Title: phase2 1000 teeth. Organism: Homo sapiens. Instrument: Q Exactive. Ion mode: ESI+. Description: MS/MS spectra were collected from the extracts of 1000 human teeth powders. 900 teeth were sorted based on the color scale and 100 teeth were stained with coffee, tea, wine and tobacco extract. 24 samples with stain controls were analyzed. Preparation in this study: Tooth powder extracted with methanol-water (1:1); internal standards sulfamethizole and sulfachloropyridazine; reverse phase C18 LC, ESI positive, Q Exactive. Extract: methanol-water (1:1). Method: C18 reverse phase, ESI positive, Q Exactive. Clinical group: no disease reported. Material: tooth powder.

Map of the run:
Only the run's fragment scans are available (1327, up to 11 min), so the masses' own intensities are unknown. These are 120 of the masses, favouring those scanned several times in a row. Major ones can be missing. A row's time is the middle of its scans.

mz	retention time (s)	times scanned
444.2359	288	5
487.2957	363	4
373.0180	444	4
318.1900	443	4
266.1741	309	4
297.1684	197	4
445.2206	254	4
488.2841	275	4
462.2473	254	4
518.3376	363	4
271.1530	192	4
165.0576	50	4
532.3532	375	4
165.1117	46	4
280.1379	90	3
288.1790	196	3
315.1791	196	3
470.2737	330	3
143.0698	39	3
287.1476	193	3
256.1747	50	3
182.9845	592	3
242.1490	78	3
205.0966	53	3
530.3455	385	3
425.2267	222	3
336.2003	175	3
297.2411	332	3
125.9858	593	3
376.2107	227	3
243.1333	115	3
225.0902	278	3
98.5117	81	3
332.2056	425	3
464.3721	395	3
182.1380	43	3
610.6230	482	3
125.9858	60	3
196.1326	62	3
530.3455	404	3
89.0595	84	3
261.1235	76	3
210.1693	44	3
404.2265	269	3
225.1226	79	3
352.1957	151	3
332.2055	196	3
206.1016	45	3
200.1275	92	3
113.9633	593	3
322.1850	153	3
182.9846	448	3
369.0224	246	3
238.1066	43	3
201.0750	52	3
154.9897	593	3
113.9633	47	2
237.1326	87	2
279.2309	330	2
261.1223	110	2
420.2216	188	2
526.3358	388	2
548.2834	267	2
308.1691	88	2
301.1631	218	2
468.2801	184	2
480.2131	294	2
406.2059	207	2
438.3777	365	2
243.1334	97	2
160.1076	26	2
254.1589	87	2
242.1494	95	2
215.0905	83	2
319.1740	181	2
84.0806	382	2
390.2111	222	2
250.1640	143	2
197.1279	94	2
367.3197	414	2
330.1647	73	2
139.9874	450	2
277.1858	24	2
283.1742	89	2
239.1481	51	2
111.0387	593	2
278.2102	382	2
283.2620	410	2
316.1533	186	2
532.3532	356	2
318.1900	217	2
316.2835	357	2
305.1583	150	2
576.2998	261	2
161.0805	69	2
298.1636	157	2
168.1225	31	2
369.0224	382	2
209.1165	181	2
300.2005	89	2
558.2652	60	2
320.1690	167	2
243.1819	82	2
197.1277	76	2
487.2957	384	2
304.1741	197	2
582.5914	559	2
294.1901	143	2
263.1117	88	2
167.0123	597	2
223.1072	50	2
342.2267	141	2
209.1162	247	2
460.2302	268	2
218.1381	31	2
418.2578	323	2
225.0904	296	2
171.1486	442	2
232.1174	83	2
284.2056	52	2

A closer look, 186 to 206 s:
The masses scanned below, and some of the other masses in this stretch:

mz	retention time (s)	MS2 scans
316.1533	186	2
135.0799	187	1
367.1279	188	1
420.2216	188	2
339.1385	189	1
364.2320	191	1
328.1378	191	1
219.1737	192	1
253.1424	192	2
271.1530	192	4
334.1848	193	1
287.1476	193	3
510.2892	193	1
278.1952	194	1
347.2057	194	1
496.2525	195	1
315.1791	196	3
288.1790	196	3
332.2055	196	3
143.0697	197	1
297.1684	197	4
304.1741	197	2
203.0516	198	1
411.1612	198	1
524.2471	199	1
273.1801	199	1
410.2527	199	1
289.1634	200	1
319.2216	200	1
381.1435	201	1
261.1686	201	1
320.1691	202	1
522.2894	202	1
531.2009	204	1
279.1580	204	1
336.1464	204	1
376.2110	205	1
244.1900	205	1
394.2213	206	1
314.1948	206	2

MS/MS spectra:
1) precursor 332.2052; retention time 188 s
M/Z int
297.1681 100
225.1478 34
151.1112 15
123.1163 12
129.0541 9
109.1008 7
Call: Composition C16H30NO6+; not identified further. Estimated probability 1.00.
Peak assignments: 297.1681 = C16H25O5+ loss of H2O + NH3; 225.1478 = C13H21O3+ loss of C3H9NO3; 151.1112 = C10H15O+ loss of C6H15NO5; 129.0541 = C6H9O3+; 123.1163 = C9H15+; 109.1008 = C8H13+

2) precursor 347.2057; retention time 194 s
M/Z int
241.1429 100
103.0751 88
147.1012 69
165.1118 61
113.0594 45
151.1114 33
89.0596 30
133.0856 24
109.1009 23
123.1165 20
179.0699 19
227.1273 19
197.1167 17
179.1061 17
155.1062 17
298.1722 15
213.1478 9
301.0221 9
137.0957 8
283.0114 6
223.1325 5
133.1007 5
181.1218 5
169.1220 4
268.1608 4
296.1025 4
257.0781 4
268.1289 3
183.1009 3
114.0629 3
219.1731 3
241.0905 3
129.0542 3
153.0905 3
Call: Candidate ion formulas, none certain: C17H31O7+, score 0.67. If right, neutral C17H30O7, [M+H]+. If C17H31O7+: assigned product ions: 241.1429 C13H21O4+, 227.1273 C12H19O4+, 213.1478 C12H21O3+, 197.1167 C11H17O3+, 181.1218 C11H17O2+, 179.1061 C11H15O2+, 179.0699 C10H11O3+, 169.1220 C10H17O2+, 165.1118 C7H17O4+, 155.1062 C9H15O2+, 151.1114 C10H15O+, 147.1012 C7H15O3+, 137.0957 C9H13O+, 133.1007 C10H13+, 133.0856 C6H13O3+, 123.1165 C9H15+, 113.0594 C6H9O2+, 109.1009 C8H13+, 103.0751 C5H11O2+, 89.0596 C4H9O2+.

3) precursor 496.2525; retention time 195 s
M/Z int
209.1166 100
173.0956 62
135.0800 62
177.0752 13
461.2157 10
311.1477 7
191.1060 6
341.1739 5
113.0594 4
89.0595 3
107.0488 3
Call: Likely formula C25H34O9 ([M+NH4]+, ion C25H38NO9+). Estimated probability 0.99.
Peak assignments: 461.2157 = C25H33O8+ loss of H2O + NH3; 311.1477 = C16H23O6+ loss of C9H15NO3; 209.1166 = C12H17O3+; 191.1060 = C12H15O2+; 177.0752 = C7H13O5+; 173.0956 = C12H13O+; 135.0800 = C9H11O+; 113.0594 = C6H9O2+

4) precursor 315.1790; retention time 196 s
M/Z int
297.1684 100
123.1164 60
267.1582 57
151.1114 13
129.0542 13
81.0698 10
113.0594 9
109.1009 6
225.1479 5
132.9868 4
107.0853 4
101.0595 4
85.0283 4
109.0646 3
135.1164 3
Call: Composition C16H27O6+; not identified further. Estimated probability 0.93.
Peak assignments: 297.1684 = C16H25O5+ loss of H2O; 267.1582 = C15H23O4+ loss of CH4O2; 225.1479 = C13H21O3+ loss of C3H6O3; 151.1114 = C10H15O+ loss of C6H12O5; 129.0542 = C6H9O3+ loss of C10H18O3; 123.1164 = C9H15+ loss of C7H12O6; 113.0594 = C6H9O2+; 109.1009 = C8H13+; 107.0853 = C8H11+; 101.0595 = C5H9O2+; 81.0698 = C6H9+

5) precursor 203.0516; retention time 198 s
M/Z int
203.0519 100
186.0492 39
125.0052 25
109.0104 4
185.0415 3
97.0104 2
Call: [M+H]+ of Diphenylsulfoxide (C12H10OS); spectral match. O=S(c1ccccc1)c1ccccc1.
Peak assignments: 203.0519 = precursor; 186.0492 = C12H10S+•; 185.0415 = C12H9S+ loss of H2O; 125.0052 = C6H5OS+ (*S(=O)c1ccccc1); 109.0104 = C6H5S+ loss of C6H6O; 97.0104 = C5H5S+ loss of C7H6O

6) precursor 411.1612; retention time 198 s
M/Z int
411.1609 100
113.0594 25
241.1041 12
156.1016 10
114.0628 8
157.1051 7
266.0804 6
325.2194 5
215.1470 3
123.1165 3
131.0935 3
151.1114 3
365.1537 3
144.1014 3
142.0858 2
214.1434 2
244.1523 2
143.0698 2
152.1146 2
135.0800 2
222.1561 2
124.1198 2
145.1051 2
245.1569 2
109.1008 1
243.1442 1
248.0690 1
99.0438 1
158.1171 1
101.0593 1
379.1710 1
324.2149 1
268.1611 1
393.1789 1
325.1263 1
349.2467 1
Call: Small ions: 156.1016 C8H14NO2+, 151.1114 C10H15O+, 144.1014 C7H14NO2+, 143.0698 C7H11O3+, 142.0858 C7H12NO2+, 135.0800 C9H11O+, 123.1165 C9H15+, 113.0594 C6H9O2+, 109.1008 C8H13+, 99.0438 C5H7O2+.

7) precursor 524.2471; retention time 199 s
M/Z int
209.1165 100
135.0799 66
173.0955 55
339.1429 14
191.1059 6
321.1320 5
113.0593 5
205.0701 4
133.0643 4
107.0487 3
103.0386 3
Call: Likely formula C26H34O10 ([M+NH4]+, ion C26H38NO10+). Estimated probability 0.97.
Peak assignments: 339.1429 = C17H23O7+ loss of C9H15NO3; 321.1320 = C17H21O6+; 209.1165 = C12H17O3+; 205.0701 = C8H13O6+; 191.1059 = C12H15O2+; 173.0955 = C12H13O+; 135.0799 = C9H11O+; 113.0593 = C6H9O2+

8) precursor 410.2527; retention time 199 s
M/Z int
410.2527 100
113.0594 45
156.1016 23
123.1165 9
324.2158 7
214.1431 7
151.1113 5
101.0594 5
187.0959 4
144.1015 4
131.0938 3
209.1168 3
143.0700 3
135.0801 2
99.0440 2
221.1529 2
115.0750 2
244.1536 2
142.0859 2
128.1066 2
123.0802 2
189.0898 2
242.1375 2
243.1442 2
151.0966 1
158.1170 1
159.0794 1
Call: Ion formula probably C22H36NO6+. Estimated probability 0.81.
Peak assignments: 410.2527 = precursor; 324.2158 = C18H30NO4+ loss of C4H6O2; 244.1536 = C12H22NO4+ loss of C10H14O2; 221.1529 = C14H21O2+ loss of C8H15NO4; 214.1431 = C11H20NO3+ loss of C11H16O3; 209.1168 = C12H17O3+; 187.0959 = C9H15O4+; 156.1016 = C8H14NO2+; 151.1113 = C10H15O+; 144.1015 = C7H14NO2+; 143.0700 = C7H11O3+; 135.0801 = C9H11O+; 123.1165 = C9H15+; 115.0750 = C6H11O2+; 113.0594 = C6H9O2+; 101.0594 = C5H9O2+; 99.0440 = C5H7O2+

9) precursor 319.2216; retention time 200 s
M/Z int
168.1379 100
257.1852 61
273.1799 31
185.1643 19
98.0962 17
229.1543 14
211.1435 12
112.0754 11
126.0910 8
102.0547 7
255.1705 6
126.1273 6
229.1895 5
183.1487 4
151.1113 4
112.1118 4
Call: Likely formula C15H30N2O5 ([M+H]+, ion C15H31N2O5+). Estimated probability 0.95.
Peak assignments: 273.1799 = C13H25N2O4+ loss of C2H6O; 257.1852 = C13H25N2O3+ loss of C2H6O2; 255.1705 = C13H23N2O3+; 229.1895 = C12H25N2O2+ loss of C3H6O3; 229.1543 = C11H21N2O3+ loss of C4H10O2; 185.1643 = C10H21N2O+ loss of C5H10O4; 183.1487 = C10H19N2O+ loss of C5H12O4; 168.1379 = C10H18NO+ loss of C5H13NO4; 126.1273 = C8H16N+ loss of C7H15NO5; 126.0910 = C7H12NO+ loss of C8H19NO4; 112.0754 = C6H10NO+; 102.0547 = C4H8NO2+; 98.0962 = C6H12N+

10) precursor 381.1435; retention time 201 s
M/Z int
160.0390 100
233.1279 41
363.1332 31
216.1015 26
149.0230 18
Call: Likely formula C21H20N2O5 ([M+H]+, ion C21H21N2O5+). Estimated probability 0.97.
Candidates for C21H20N2O5 [M+H]+, with the chance of each: O=C(O)c1ccccc1C(=O)NCCCCCN1C(=O)c2ccccc2C1=O (in silico), p=0.25; other, p=0.75
Peak assignments: 363.1332 = C21H19N2O4+ loss of H2O; 233.1279 = C13H17N2O2+ loss of C8H4O3; 216.1015 = C13H14NO2+ loss of C8H7NO3; 160.0390 = C9H6NO2+; 149.0230 = C8H5O3+

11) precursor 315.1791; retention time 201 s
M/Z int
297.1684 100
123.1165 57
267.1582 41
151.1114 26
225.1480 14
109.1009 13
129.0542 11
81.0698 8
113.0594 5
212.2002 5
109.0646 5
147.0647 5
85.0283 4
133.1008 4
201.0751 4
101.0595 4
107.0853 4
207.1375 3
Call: Composition C16H27O6+; not identified further. Estimated probability 0.93.
Peak assignments: 297.1684 = C16H25O5+ loss of H2O; 267.1582 = C15H23O4+ loss of CH4O2; 225.1480 = C13H21O3+ loss of C3H6O3; 151.1114 = C10H15O+ loss of C6H12O5; 147.0647 = C6H11O4+ loss of C10H16O2; 133.1008 = C10H13+ loss of C6H14O6; 129.0542 = C6H9O3+ loss of C10H18O3; 123.1165 = C9H15+ loss of C7H12O6; 113.0594 = C6H9O2+; 109.1009 = C8H13+; 109.0646 = C7H9O+; 85.0283 = C4H5O2+; 81.0698 = C6H9+

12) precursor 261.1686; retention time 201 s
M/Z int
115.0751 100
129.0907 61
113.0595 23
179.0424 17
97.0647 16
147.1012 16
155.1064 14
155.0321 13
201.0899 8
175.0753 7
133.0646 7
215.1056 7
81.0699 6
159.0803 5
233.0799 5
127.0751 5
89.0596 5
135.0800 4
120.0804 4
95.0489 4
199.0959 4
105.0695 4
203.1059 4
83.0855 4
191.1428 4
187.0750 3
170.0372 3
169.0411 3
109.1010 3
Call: Likely formula C13H24O5 ([M+H]+, ion C13H25O5+). Estimated probability 0.98.
Candidates for C13H24O5 [M+H]+, with the chance of each: COC1CCC(OC2CCC(O)C(C)O2)C(C)O1, p=0.05; 5-(5-hydroxy-6-methyloxan-2-yl)oxy-2,6-dimethyloxan-2-ol, CC1OC(OC2CCC(C)(O)OC2C)CCC1O, p=0.04; 6-(7-hydroxyheptanoyloxy)hexanoic acid, O=C(O)CCCCCOC(=O)CCCCCCO, p=0.03; other, p=0.88
Peak assignments: 159.0803 = C11H11O+; 155.1064 = C9H15O2+ loss of C4H10O3; 147.1012 = C7H15O3+ loss of C6H10O2; 135.0800 = C9H11O+; 133.0646 = C9H9O+; 129.0907 = C7H13O2+ loss of C6H12O3; 127.0751 = C7H11O2+ loss of C6H14O3; 115.0751 = C6H11O2+ loss of C7H14O3; 113.0595 = C6H9O2+ loss of C7H16O3; 97.0647 = C6H9O+ loss of C7H16O4; 89.0596 = C4H9O2+ loss of C9H16O3; 81.0699 = C6H9+ loss of C7H16O5

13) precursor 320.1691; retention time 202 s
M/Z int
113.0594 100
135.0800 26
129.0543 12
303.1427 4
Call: Composition C14H26NO7+; not identified further. Estimated probability 1.00.
Peak assignments: 303.1427 = C14H23O7+ loss of NH3; 135.0800 = C9H11O+; 129.0543 = C6H9O3+ loss of C8H17NO4; 113.0594 = C6H9O2+

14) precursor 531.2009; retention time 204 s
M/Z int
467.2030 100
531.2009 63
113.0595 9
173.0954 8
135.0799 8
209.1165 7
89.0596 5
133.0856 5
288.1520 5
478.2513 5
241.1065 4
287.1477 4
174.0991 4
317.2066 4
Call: Small ions: 135.0799 C9H11O+, 133.0856 C6H13O3+, 113.0595 C6H9O2+, 89.0596 C4H9O2+.

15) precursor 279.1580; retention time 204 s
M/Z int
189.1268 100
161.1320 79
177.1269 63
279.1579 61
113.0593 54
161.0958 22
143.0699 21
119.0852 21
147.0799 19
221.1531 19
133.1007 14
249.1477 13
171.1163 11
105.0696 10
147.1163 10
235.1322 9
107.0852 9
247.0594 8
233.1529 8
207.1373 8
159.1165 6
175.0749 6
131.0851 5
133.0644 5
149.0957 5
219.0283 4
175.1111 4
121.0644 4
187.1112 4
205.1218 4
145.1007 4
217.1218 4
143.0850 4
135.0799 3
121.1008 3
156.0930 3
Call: Composition C16H23O4+; not identified further. Estimated probability 0.99.
Peak assignments: 279.1579 = precursor; 249.1477 = C15H21O3+ loss of CH2O; 235.1322 = C14H19O3+ loss of C2H4O; 233.1529 = C15H21O2+ loss of CH2O2; 221.1531 = C14H21O2+ loss of C2H2O2; 207.1373 = C13H19O2+ loss of C3H4O2; 189.1268 = C13H17O+ loss of C3H6O3; 187.1112 = C13H15O+ loss of C3H8O3; 177.1269 = C12H17O+ loss of C4H6O3; 175.1111 = C12H15O+ loss of C4H8O3; 175.0749 = C11H11O2+ loss of C5H12O2; 171.1163 = C13H15+ loss of C3H8O4; 161.1320 = C12H17+ loss of C4H6O4; 161.0958 = C11H13O+ loss of C5H10O3; 159.1165 = C12H15+ loss of C4H8O4; 149.0957 = C10H13O+ loss of C6H10O3; 147.1163 = C11H15+ loss of C5H8O4; 147.0799 = C10H11O+ loss of C6H12O3; 143.0699 = C7H11O3+ loss of C9H12O; 133.1007 = C10H13+ loss of C6H10O4; 133.0644 = C9H9O+ loss of C7H14O3; 131.0851 = C10H11+ loss of C6H12O4; 121.0644 = C8H9O+ loss of C8H14O3; 119.0852 = C9H11+ loss of C7H12O4; 113.0593 = C6H9O2+ loss of C10H14O2; 107.0852 = C8H11+ loss of C8H12O4; 105.0696 = C8H9+ loss of C8H14O4

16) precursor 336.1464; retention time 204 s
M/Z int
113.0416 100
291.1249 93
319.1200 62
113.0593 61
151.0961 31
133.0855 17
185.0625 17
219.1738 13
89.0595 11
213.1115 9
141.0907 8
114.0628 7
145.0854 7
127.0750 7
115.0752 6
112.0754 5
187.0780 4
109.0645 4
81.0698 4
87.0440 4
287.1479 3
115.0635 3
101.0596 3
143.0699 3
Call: Ion formula probably C14H26NO6S+. Estimated probability 0.84.
Peak assignments: 319.1200 = C14H23O6S+ loss of NH3; 291.1249 = C13H23O5S+ loss of CH3NO; 213.1115 = C11H17O4+ loss of C3H9NO2S; 187.0780 = C9H15O2S+ loss of C5H11NO4; 185.0625 = C9H13O2S+ loss of C5H13NO4; 151.0961 = C6H15O4+ loss of C8H11NO2S; 145.0854 = C7H13O3+ loss of C7H13NO3S; 141.0907 = C8H13O2+ loss of C6H13NO4S; 133.0855 = C6H13O3+; 127.0750 = C7H11O2+; 115.0752 = C6H11O2+; 113.0593 = C6H9O2+; 113.0416 = C6H9S+; 89.0595 = C4H9O2+

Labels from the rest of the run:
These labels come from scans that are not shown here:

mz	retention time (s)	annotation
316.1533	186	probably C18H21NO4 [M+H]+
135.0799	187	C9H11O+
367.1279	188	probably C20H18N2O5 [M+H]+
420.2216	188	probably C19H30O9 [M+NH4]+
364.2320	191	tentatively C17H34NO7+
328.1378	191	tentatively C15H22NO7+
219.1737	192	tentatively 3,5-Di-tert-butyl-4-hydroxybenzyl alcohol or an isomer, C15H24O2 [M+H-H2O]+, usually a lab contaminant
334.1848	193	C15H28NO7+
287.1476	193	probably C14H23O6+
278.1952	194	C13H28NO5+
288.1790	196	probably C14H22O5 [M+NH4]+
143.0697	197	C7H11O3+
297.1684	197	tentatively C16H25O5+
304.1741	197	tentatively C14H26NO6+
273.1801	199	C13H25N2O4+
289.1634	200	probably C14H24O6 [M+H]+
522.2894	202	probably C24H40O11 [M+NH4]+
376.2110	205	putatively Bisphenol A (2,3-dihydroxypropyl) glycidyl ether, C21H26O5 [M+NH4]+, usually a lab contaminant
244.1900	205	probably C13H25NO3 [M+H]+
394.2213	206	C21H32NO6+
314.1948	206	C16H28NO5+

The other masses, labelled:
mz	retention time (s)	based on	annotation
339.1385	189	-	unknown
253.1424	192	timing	probably [M+H-H2O]+ of the molecule that gives 288.1790 (C14H22O5)
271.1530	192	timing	probably [M+H]+ of the molecule that gives 288.1790 (C14H22O5)
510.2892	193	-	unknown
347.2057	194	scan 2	unknown
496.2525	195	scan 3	probably C25H34O9 [M+NH4]+
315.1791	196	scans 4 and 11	C16H27O6+
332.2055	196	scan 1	C16H30NO6+
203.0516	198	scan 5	putatively Diphenylsulfoxide, C12H10OS [M+H]+, usually a lab contaminant
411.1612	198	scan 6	unknown
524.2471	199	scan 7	probably C26H34O10 [M+NH4]+
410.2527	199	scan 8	tentatively C22H36NO6+
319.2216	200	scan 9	probably C15H30N2O5 [M+H]+
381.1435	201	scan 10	probably C21H20N2O5 [M+H]+
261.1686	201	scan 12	probably C13H24O5 [M+H]+
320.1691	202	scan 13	C14H26NO7+
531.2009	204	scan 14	unknown
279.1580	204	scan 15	C16H23O4+
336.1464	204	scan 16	tentatively C14H26NO6S+

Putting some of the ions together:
- At 196 s, 3 masses probably come from one molecule, C14H22O5: 288.1790 [M+NH4]+, 271.1530 [M+H]+ and 253.1424 [M+H-H2O]+.